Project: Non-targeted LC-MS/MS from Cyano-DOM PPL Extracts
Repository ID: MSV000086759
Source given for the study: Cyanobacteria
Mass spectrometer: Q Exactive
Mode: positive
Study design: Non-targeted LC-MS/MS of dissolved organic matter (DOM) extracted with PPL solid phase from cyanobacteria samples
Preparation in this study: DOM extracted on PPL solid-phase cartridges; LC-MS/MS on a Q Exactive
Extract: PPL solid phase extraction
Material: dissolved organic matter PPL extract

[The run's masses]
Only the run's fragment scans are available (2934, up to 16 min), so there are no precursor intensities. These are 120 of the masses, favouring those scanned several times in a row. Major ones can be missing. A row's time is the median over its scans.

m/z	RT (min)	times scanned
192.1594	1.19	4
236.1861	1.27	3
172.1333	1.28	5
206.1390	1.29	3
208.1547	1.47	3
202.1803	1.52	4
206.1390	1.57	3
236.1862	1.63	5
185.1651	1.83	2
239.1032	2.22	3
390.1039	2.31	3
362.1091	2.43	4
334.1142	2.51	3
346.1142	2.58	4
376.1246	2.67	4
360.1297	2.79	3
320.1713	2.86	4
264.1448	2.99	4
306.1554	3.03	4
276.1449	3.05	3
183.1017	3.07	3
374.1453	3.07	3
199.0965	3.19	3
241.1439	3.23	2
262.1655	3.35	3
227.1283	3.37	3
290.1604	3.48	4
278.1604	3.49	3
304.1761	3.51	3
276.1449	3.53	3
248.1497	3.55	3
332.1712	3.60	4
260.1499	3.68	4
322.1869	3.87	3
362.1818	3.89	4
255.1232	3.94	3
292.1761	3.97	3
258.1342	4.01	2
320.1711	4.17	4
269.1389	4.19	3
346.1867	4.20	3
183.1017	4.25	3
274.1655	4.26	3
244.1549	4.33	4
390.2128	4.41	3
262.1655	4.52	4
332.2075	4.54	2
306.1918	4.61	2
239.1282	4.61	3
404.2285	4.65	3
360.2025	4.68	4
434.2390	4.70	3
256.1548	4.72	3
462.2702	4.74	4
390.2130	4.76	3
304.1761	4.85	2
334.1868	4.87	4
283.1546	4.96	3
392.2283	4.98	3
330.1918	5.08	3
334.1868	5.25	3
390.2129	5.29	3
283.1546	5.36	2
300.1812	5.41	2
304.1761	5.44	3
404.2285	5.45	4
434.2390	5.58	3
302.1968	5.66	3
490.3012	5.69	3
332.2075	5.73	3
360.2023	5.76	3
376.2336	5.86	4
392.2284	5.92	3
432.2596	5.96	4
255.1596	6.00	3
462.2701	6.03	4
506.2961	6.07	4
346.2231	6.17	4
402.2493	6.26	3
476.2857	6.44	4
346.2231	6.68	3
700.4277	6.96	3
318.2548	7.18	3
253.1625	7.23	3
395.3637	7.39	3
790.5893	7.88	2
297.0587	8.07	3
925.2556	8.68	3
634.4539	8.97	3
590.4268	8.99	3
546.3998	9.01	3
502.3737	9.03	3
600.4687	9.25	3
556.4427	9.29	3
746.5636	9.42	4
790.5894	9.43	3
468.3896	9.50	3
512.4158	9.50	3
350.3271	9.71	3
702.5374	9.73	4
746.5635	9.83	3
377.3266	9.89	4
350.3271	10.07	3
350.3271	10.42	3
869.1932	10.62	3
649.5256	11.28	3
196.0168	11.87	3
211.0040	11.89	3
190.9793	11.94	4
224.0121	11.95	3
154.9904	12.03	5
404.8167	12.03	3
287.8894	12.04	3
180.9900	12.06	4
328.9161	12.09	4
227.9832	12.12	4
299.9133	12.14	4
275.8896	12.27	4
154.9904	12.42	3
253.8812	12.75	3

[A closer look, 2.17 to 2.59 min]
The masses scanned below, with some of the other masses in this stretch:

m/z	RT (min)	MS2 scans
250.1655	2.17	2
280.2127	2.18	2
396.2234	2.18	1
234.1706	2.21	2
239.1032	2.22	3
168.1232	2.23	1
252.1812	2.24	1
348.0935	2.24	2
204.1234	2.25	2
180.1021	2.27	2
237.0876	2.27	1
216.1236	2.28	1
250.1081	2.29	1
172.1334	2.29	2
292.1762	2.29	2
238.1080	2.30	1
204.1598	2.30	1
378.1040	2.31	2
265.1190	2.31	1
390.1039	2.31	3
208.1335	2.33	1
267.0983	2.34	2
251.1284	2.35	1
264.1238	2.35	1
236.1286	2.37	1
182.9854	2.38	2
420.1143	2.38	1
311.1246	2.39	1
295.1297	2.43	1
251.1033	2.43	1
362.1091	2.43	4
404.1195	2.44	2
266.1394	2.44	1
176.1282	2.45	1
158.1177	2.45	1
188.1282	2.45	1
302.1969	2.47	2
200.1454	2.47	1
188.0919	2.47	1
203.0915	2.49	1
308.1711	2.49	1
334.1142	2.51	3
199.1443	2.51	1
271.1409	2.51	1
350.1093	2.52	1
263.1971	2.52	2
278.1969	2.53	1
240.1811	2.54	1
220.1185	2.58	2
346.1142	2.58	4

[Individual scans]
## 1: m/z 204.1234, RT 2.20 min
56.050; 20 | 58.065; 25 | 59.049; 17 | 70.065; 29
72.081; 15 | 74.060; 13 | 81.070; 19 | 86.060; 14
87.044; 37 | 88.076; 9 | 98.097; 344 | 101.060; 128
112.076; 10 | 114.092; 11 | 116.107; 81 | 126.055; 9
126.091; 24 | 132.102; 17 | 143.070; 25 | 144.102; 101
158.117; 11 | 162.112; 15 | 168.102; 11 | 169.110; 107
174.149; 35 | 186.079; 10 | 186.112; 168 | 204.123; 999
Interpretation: Composition C9H18NO4+; not identified further. Estimated probability 1.00.
Peak formulas, by exact mass: 204.123 C9H18NO4+ precursor; 186.112 C9H16NO3+ loss of H2O; 162.112 C7H16NO3+ loss of C2H2O; 144.102 C7H14NO2+ loss of C2H4O2; 143.070 C7H11O3+ loss of C2H7NO; 132.102 C6H14NO2+ loss of C3H4O2; 126.091 C7H12NO+ loss of C2H6O3; 116.107 C6H14NO+ loss of C3H4O3; 101.060 C5H9O2+ loss of C4H9NO2; 98.097 C6H12N+ loss of C3H6O4; 87.044 C4H7O2+ loss of C5H11NO2; 81.070 C6H9+ loss of C3H9NO4; 72.081 C4H10N+ loss of C5H8O4; 70.065 C4H8N+ loss of C5H10O4; 59.049 C3H7O+ loss of C6H11NO3; 58.065 C3H8N+ loss of C6H10O4; 56.050 C3H6N+ loss of C6H12O4

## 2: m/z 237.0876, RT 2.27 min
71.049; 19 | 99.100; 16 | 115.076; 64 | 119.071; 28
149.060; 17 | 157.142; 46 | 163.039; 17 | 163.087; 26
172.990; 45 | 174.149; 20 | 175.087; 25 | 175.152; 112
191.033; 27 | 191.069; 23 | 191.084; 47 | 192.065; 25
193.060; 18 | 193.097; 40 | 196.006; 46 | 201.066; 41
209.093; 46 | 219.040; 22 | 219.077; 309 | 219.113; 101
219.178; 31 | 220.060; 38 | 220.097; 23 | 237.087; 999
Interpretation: Composition C11H13N2O4+; not identified further.

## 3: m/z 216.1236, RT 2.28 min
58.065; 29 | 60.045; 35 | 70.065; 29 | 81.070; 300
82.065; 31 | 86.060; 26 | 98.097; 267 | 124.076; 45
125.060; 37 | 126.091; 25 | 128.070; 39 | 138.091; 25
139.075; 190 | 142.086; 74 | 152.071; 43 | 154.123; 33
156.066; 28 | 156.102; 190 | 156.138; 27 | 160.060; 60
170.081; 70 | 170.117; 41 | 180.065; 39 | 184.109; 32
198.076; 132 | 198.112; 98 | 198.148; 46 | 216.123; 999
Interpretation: Likely formula C10H17NO4 ([M+H]+, ion C10H18NO4+). Estimated probability 0.91.
Peak formulas, by exact mass: 216.123 C10H18NO4+ precursor; 198.112 C10H16NO3+ loss of H2O; 170.117 C9H16NO2+ loss of CH2O2; 170.081 C8H12NO3+ loss of C2H6O; 160.060 C6H10NO4+ loss of C4H8; 156.102 C8H14NO2+ loss of C2H4O2; 156.066 C7H10NO3+ loss of C3H8O; 154.123 C9H16NO+ loss of CH2O3; 152.071 C8H10NO2+; 142.086 C7H12NO2+ loss of C3H6O2; 139.075 C8H11O2+ loss of C2H7NO2; 138.091 C8H12NO+ loss of C2H6O3; 128.070 C6H10NO2+ loss of C4H8O2; 126.091 C7H12NO+ loss of C3H6O3; 125.060 C7H9O2+ loss of C3H9NO2; 124.076 C7H10NO+ loss of C3H8O3; 98.097 C6H12N+ loss of C4H6O4; 86.060 C4H8NO+ loss of C6H10O3; 82.065 C5H8N+ loss of C5H10O4; 81.070 C6H9+ loss of C4H9NO4; 70.065 C4H8N+ loss of C6H10O4; 60.045 C2H6NO+ loss of C8H12O3; 58.065 C3H8N+ loss of C7H10O4

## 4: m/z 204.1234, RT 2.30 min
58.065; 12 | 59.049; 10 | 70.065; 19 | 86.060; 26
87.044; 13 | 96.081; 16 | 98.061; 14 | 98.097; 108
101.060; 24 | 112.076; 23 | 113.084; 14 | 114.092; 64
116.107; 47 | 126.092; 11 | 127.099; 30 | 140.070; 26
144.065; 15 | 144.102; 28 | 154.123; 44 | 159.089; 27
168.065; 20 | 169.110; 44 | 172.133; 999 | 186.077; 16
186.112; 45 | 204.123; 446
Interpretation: Composition C9H18NO4+; not identified further.

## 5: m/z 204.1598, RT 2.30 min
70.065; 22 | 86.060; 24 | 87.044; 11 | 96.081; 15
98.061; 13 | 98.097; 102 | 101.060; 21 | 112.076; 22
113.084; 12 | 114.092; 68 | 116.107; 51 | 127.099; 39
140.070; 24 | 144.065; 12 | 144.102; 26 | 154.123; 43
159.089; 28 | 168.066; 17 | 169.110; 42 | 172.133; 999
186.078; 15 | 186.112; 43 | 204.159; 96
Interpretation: Likely formula C10H21NO3 ([M+H]+, ion C10H22NO3+). Estimated probability 0.84.
Peak formulas, by exact mass: 204.159 C10H22NO3+ precursor; 172.133 C9H18NO2+ loss of CH4O; 154.123 C9H16NO+; 116.107 C6H14NO+ loss of C4H8O2; 114.092 C6H12NO+ loss of C4H10O2; 98.097 C6H12N+ loss of C4H10O3

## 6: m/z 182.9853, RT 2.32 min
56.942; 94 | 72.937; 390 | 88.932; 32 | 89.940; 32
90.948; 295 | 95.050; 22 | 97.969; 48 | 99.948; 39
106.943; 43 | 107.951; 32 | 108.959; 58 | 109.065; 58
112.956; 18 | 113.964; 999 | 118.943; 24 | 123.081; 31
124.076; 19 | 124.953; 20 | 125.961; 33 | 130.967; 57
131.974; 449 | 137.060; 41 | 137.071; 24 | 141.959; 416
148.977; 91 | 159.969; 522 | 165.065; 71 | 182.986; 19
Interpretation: Reads as inorganic or metal-containing ion. Estimated probability 0.80.

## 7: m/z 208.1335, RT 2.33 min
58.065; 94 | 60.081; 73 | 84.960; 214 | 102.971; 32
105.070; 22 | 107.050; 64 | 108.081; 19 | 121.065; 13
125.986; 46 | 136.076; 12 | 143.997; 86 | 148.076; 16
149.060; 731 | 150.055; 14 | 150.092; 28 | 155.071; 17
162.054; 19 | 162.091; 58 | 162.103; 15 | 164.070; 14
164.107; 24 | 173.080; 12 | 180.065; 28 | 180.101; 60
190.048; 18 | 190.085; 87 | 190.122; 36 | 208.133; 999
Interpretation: Composition C12H18NO2+; not identified further. Estimated probability 1.00.
Peak formulas, by exact mass: 208.133 C12H18NO2+ precursor; 190.122 C12H16NO+ loss of H2O; 180.101 C10H14NO2+ loss of C2H4; 162.091 C10H12NO+ loss of C2H6O; 149.060 C9H9O2+ loss of C3H9N; 107.050 C7H7O+ loss of C5H11NO; 60.081 C3H10N+ loss of C9H8O2; 58.065 C3H8N+ loss of C9H10O2

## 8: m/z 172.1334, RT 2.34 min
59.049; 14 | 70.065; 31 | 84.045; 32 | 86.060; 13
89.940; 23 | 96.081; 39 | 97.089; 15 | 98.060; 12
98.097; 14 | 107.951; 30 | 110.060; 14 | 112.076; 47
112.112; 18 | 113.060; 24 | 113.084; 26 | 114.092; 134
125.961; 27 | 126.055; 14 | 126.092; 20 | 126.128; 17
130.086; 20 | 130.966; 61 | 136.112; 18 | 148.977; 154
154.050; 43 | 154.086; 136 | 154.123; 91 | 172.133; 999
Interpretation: Composition C9H18NO2+; not identified further. Estimated probability 0.99.
Peak formulas, by exact mass: 172.133 C9H18NO2+ precursor; 154.123 C9H16NO+ loss of H2O; 136.112 C9H14N+ loss of 2 H2O; 130.086 C6H12NO2+ loss of C3H6; 126.128 C8H16N+ loss of CH2O2; 126.092 C7H12NO+ loss of C2H6O; 114.092 C6H12NO+ loss of C3H6O; 113.060 C6H9O2+ loss of C3H9N; 112.112 C7H14N+ loss of C2H4O2; 112.076 C6H10NO+ loss of C3H8O; 110.060 C6H8NO+; 98.097 C6H12N+ loss of C3H6O2; 98.060 C5H8NO+ loss of C4H10O; 96.081 C6H10N+ loss of C3H8O2; 86.060 C4H8NO+ loss of C5H10O; 84.045 C4H6NO+ loss of C5H12O; 70.065 C4H8N+ loss of C5H10O2; 59.049 C3H7O+ loss of C6H11NO

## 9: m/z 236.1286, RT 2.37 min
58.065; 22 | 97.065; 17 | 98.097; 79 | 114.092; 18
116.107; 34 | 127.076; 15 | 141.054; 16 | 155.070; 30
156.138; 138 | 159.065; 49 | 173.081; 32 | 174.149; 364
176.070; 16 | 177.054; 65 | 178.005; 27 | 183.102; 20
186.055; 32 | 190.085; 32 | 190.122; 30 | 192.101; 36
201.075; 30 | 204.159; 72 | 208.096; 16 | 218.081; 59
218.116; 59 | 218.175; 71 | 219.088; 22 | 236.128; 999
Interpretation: Composition C13H18NO3+; not identified further. This scan alone may not settle the call.

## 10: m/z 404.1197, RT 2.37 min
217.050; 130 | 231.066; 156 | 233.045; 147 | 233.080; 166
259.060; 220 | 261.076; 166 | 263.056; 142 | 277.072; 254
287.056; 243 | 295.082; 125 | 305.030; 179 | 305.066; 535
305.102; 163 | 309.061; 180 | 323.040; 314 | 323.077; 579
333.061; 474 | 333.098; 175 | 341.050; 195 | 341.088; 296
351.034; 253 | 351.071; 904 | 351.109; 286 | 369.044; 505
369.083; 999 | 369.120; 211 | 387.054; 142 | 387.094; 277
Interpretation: Reads as metal adduct ion. Estimated probability 0.65.

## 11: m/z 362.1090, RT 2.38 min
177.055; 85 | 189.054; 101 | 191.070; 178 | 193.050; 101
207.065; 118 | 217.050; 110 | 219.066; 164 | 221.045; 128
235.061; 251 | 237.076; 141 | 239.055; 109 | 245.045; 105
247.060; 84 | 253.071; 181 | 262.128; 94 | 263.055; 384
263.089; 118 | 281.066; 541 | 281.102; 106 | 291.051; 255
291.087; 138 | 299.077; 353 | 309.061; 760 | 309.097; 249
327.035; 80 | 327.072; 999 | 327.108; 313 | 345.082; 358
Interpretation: Likely formula C14H16O10 ([M+NH4]+, ion C14H20NO10+). Estimated probability 0.99.
Peak formulas, by exact mass: 345.082 C14H17O10+ loss of NH3; 327.072 C14H15O9+ loss of H2O + NH3; 309.061 C14H13O8+ loss of 2 H2O + NH3; 299.077 C13H15O8+ loss of CH5NO2; 291.051 C14H11O7+; 281.066 C13H13O7+; 263.055 C13H11O6+; 262.128 C11H20NO6+ loss of C3O4; 253.071 C12H13O6+ loss of C2H7NO4; 247.060 C13H11O5+; 245.045 C13H9O5+; 239.055 C11H11O6+ loss of C3H9NO4; 237.076 C12H13O5+ loss of C2H7NO5; 235.061 C12H11O5+; 221.045 C11H9O5+; 219.066 C12H11O4+; 217.050 C12H9O4+; 207.065 C11H11O4+ loss of C3H9NO6; 193.050 C10H9O4+ loss of C4H11NO6; 191.070 C11H11O3+ loss of C3H9NO7; 189.054 C11H9O3+; 177.055 C10H9O3+ loss of C4H11NO7

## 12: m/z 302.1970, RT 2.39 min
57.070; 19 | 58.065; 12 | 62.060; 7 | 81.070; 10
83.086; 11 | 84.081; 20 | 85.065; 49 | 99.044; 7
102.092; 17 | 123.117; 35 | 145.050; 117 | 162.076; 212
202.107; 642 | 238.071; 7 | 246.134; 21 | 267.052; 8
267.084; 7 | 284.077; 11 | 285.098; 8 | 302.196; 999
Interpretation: Likely CC1(C)CC(O)CC(C)(C)N1CCOC(=O)CCC(=O)O (C15H27NO5, [M+H]+). Estimated probability 0.73.
Candidates for C15H27NO5 [M+H]+, with the chance of each: CC1(C)CC(O)CC(C)(C)N1CCOC(=O)CCC(=O)O, p=0.73; not listed, p=0.27
Peak formulas, by exact mass: 302.196 C15H28NO5+ precursor; 202.107 C9H16NO4+ loss of C6H12O; 162.076 C6H12NO4+ loss of C9H16O; 145.050 C6H9O4+ loss of C9H19NO; 123.117 C9H15+ loss of C6H13NO5; 85.065 C5H9O+

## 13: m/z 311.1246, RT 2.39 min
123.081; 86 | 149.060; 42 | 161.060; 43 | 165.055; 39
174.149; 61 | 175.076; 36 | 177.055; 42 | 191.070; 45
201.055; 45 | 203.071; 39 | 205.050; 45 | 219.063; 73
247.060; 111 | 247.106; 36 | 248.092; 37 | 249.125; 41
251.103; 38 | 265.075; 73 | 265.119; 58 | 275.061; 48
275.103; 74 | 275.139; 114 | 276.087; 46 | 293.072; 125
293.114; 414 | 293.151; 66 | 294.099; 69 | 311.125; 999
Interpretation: Best ion formula, uncertain: C14H19N2O6+. Estimated probability 0.83.
Peak formulas, by exact mass: 311.125 C14H19N2O6+ precursor; 294.099 C14H16NO6+ loss of NH3; 293.114 C14H17N2O5+ loss of H2O; 276.087 C14H14NO5+ loss of H2O + NH3; 275.103 C14H15N2O4+ loss of 2 H2O; 265.119 C13H17N2O4+ loss of CH2O2; 251.103 C12H15N2O4+ loss of C2H4O2; 249.125 C13H17N2O3+ loss of CH2O3; 248.092 C13H14NO4+ loss of CH5NO2; 247.060 C13H11O5+; 205.050 C11H9O4+ loss of C3H10N2O2; 203.071 C12H11O3+ loss of C2H8N2O3; 201.055 C12H9O3+; 191.070 C11H11O3+ loss of C3H8N2O3; 177.055 C10H9O3+ loss of C4H10N2O3; 175.076 C11H11O2+ loss of C3H8N2O4; 165.055 C9H9O3+ loss of C5H10N2O3; 161.060 C10H9O2+ loss of C4H10N2O4; 149.060 C9H9O2+ loss of C5H10N2O4

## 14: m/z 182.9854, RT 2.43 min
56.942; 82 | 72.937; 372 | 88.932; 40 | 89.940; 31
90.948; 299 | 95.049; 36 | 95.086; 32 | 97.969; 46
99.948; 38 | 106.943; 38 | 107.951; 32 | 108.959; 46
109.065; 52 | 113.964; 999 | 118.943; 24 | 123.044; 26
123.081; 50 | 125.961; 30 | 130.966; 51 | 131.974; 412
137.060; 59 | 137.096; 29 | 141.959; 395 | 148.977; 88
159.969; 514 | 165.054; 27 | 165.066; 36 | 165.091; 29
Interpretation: Reads as inorganic or metal-containing ion. Estimated probability 0.80.

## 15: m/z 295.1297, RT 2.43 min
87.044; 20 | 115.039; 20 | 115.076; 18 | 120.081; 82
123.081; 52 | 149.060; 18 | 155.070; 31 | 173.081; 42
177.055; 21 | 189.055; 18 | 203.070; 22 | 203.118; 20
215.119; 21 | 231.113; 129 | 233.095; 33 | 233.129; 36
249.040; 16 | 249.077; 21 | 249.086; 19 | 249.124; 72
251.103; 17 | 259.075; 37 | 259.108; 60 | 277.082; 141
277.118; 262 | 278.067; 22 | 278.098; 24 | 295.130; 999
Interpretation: Likely formula C14H18N2O5 ([M+H]+, ion C14H19N2O5+). Estimated probability 0.85.
Candidates for C14H18N2O5 [M+H]+, with the chance of each: Glutamylphenylalanine, NC(CCC(=O)NC(Cc1ccccc1)C(=O)O)C(=O)O, p=0.16; not listed, p=0.84
Peak formulas, by exact mass: 295.130 C14H19N2O5+ precursor; 277.118 C14H17N2O4+ loss of H2O; 259.108 C14H15N2O3+ loss of 2 H2O; 251.103 C12H15N2O4+ loss of C2H4O; 249.124 C13H17N2O3+ loss of CH2O2; 249.086 C12H13N2O4+ loss of C2H6O; 249.077 C13H13O5+ loss of CH6N2; 233.129 C13H17N2O2+ loss of CH2O3; 231.113 C13H15N2O2+ loss of CH2O2 + H2O; 215.119 C13H15N2O+ loss of CH4O4; 203.118 C12H15N2O+ loss of C2H4O4; 203.070 C12H11O3+ loss of C2H8N2O2; 189.055 C11H9O3+ loss of C3H10N2O2; 177.055 C10H9O3+ loss of C4H10N2O2; 173.081 C8H13O4+ loss of C6H6N2O; 155.070 C8H11O3+ loss of C6H8N2O2; 149.060 C9H9O2+ loss of C5H10N2O3; 120.081 C8H10N+ loss of C6H9NO5; 115.076 C6H11O2+ loss of C8H8N2O3; 115.039 C5H7O3+ loss of C9H12N2O2; 87.044 C4H7O2+

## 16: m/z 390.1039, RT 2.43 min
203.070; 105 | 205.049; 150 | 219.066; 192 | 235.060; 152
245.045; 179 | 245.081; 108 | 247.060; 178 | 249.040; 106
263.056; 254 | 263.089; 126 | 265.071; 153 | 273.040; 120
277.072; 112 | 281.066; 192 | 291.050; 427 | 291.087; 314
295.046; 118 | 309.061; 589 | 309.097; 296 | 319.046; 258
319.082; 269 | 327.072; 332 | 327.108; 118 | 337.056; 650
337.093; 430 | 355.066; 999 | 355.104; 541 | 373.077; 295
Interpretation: Likely formula C15H16O11 ([M+NH4]+, ion C15H20NO11+). Estimated probability 1.00.
Peak formulas, by exact mass: 373.077 C15H17O11+ loss of NH3; 355.066 C15H15O10+ loss of H2O + NH3; 337.056 C15H13O9+ loss of 2 H2O + NH3; 327.072 C14H15O9+ loss of CH5NO2; 319.046 C15H11O8+; 309.061 C14H13O8+; 295.046 C13H11O8+; 291.050 C14H11O7+; 281.066 C13H13O7+ loss of C2H7NO4; 277.072 C14H13O6+; 273.040 C14H9O6+; 265.071 C13H13O6+ loss of C2H7NO5; 263.056 C13H11O6+; 249.040 C12H9O6+; 247.060 C13H11O5+; 245.081 C14H13O4+; 245.045 C13H9O5+; 235.060 C12H11O5+ loss of C3H9NO6; 219.066 C12H11O4+ loss of C3H9NO7; 205.049 C11H9O4+ loss of C4H11NO7; 203.070 C12H11O3+ loss of C3H9NO8

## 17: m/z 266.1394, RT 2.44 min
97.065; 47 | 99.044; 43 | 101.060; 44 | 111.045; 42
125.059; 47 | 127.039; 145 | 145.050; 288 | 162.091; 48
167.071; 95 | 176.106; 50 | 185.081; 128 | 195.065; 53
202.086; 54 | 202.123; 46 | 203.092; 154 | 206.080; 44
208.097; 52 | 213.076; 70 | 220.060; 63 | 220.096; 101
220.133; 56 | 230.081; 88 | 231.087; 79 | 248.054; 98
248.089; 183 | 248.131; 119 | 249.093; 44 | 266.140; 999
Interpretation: Best ion formula, uncertain: C14H20NO4+. Estimated probability 0.87.
Peak formulas, by exact mass: 266.140 C14H20NO4+ precursor; 220.133 C13H18NO2+ loss of CH2O2; 220.096 C12H14NO3+ loss of C2H6O; 208.097 C11H14NO3+ loss of C3H6O; 206.080 C11H12NO3+ loss of C3H8O; 202.123 C13H16NO+ loss of CH2O2 + H2O; 202.086 C12H12NO2+; 195.065 C10H11O4+ loss of C4H9N; 185.081 C9H13O4+ loss of C5H7N; 176.106 C11H14NO+ loss of C3H6O3; 167.071 C9H11O3+ loss of C5H9NO; 162.091 C10H12NO+ loss of C4H8O3; 145.050 C6H9O4+ loss of C8H11N; 127.039 C6H7O3+ loss of C8H13NO; 125.059 C7H9O2+ loss of C7H11NO2; 111.045 C6H7O2+ loss of C8H13NO2; 101.060 C5H9O2+ loss of C9H11NO2; 99.044 C5H7O2+ loss of C9H13NO2; 97.065 C6H9O+ loss of C8H11NO3

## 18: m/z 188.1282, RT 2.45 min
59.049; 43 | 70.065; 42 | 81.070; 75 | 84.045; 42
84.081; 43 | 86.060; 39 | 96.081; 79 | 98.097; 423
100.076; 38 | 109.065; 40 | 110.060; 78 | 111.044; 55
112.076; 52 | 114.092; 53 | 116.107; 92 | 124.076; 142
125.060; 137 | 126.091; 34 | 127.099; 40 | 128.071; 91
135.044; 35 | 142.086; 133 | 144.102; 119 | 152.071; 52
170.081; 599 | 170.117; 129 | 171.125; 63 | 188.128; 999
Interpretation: Best ion formula, uncertain: C9H18NO3+. Estimated probability 0.80.
Peak formulas, by exact mass: 188.128 C9H18NO3+ precursor; 170.117 C9H16NO2+ loss of H2O; 144.102 C7H14NO2+ loss of C2H4O; 142.086 C7H12NO2+ loss of C2H6O; 128.071 C6H10NO2+ loss of C3H8O; 126.091 C7H12NO+ loss of C2H6O2; 125.060 C7H9O2+; 124.076 C7H10NO+; 116.107 C6H14NO+ loss of C3H4O2; 114.092 C6H12NO+ loss of C3H6O2; 112.076 C6H10NO+ loss of C3H8O2; 111.044 C6H7O2+; 110.060 C6H8NO+; 109.065 C7H9O+; 100.076 C5H10NO+ loss of C4H8O2; 98.097 C6H12N+ loss of C3H6O3; 96.081 C6H10N+ loss of C3H8O3; 86.060 C4H8NO+ loss of C5H10O2; 84.081 C5H10N+ loss of C4H8O3; 84.045 C4H6NO+ loss of C5H12O2; 81.070 C6H9+ loss of C3H9NO3; 70.065 C4H8N+ loss of C5H10O3; 59.049 C3H7O+ loss of C6H11NO2

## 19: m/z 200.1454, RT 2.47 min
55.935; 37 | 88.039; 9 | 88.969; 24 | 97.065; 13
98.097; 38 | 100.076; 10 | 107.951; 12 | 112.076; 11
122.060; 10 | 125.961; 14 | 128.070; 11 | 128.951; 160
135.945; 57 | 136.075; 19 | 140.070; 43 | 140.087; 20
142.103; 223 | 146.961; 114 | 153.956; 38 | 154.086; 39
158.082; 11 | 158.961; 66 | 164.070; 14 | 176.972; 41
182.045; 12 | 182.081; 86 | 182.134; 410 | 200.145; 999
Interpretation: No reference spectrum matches. No formula scored well. Mass differences fit H2O to 182.134. Small ions: 98.097 C6H12N+.

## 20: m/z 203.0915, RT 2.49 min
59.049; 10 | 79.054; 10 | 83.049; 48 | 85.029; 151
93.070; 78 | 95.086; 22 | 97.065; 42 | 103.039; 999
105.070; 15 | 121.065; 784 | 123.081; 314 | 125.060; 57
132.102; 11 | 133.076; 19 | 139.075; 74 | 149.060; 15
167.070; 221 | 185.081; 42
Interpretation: Composition C9H15O5+; not identified further. This scan alone may not settle the call. Estimated probability 0.95.
Peak formulas, by exact mass: 185.081 C9H13O4+ loss of H2O; 167.070 C9H11O3+ loss of 2 H2O; 139.075 C8H11O2+ loss of CH2O2 + H2O; 125.060 C7H9O2+ loss of C2H6O3; 121.065 C8H9O+; 103.039 C4H7O3+ loss of C5H8O2; 97.065 C6H9O+ loss of C3H6O4; 93.070 C7H9+ loss of C2H6O5; 85.029 C4H5O2+ loss of C5H10O3; 83.049 C5H7O+ loss of C4H8O4

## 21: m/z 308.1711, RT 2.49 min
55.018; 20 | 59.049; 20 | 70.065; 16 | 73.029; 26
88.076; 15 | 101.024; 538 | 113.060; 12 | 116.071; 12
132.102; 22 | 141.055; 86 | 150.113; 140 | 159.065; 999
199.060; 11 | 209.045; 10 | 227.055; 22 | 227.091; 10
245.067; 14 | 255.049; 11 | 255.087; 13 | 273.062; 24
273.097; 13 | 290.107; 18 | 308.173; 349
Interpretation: Best ion formula, uncertain: C13H26NO7+. Estimated probability 0.85.
Peak formulas, by exact mass: 308.173 C13H26NO7+ precursor; 159.065 C7H11O4+ loss of C6H15NO3; 150.113 C6H16NO3+ loss of C7H10O4; 141.055 C7H9O3+; 101.024 C4H5O3+

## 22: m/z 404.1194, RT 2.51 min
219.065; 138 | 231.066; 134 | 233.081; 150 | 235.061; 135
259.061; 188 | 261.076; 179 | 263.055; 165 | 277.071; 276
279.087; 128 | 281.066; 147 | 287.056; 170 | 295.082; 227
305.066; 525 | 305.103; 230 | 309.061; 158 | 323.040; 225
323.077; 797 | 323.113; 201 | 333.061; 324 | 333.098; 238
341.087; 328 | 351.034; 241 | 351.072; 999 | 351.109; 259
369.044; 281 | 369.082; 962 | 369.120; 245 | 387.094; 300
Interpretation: Reads as metal adduct ion. Estimated probability 0.65.

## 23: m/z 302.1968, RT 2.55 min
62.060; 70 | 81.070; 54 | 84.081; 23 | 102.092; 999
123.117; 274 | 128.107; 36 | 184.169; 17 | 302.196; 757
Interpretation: Likely formula C15H27NO5 ([M+H]+, ion C15H28NO5+). Estimated probability 0.99.
Candidates for C15H27NO5 [M+H]+, with the chance of each: CC1(C)CC(OC(=O)CCC(=O)O)CC(C)(C)N1CCO, p=0.54; CC1(C)CC(O)CC(C)(C)N1CCOC(=O)CCC(=O)O, p=0.05; CCON1C(C)(C)CC(OC(=O)CCC(=O)O)CC1(C)C, p=0.04; CC(O)N1C(C)(C)CC(OC(=O)CCC(=O)O)CC1(C)C, p=0.03; not listed, p=0.34
Peak formulas, by exact mass: 302.196 C15H28NO5+ precursor; 123.117 C9H15+ loss of C6H13NO5; 102.092 C5H12NO+; 81.070 C6H9+; 62.060 C2H8NO+

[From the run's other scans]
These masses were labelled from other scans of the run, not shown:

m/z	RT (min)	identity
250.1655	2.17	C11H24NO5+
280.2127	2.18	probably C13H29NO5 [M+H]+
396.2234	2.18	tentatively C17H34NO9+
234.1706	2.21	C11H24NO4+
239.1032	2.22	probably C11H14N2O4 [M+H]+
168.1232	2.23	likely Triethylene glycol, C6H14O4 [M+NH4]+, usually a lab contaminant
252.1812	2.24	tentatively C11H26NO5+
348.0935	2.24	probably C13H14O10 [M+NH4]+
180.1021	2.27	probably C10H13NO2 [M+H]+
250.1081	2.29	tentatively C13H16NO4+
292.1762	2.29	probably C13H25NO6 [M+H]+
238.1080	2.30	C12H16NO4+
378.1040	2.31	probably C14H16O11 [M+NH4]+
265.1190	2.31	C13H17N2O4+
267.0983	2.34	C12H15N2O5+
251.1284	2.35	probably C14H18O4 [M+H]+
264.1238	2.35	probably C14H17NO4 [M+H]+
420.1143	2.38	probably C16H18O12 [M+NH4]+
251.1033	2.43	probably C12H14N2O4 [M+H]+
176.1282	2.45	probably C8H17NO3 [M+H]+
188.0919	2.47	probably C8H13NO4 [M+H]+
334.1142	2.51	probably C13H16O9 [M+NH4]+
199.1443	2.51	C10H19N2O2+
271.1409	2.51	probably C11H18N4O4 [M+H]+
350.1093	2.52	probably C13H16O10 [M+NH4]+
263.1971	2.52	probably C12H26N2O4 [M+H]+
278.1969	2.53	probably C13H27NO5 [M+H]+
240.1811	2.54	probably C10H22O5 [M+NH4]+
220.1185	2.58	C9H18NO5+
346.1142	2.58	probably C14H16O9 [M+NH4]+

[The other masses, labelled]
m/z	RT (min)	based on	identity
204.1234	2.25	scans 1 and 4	C9H18NO4+
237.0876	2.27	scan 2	probably C11H13N2O4+
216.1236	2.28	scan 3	probably C10H17NO4 [M+H]+
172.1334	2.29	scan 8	C9H18NO2+
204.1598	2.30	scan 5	probably C10H21NO3 [M+H]+
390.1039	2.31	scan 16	probably C15H16O11 [M+NH4]+
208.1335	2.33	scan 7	C12H18NO2+
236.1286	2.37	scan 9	probably C13H18NO3+
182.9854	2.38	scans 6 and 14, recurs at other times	probably an inorganic or metal-containing ion (perhaps background, or a peak's tail)
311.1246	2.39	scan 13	tentatively C14H19N2O6+
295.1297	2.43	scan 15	probably C14H18N2O5 [M+H]+
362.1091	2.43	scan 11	probably C14H16O10 [M+NH4]+
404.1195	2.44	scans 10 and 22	probably a metal adduct ion
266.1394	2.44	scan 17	tentatively C14H20NO4+
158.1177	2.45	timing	probably [M+H-H2O]+ of the molecule that gives 176.1282 (C8H17NO3)
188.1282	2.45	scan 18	tentatively C9H18NO3+
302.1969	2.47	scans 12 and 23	likely CC1(C)CC(O)CC(C)(C)N1CCOC(=O)CCC(=O)O, C15H27NO5 [M+H]+, usually a lab contaminant
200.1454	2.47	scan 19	unknown
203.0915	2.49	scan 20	probably C9H15O5+
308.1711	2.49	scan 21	tentatively C13H26NO7+

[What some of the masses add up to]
- At 2.45 min, 2 masses probably come from one molecule, C8H17NO3: 176.1282 [M+H]+ and 158.1177 [M+H-H2O]+.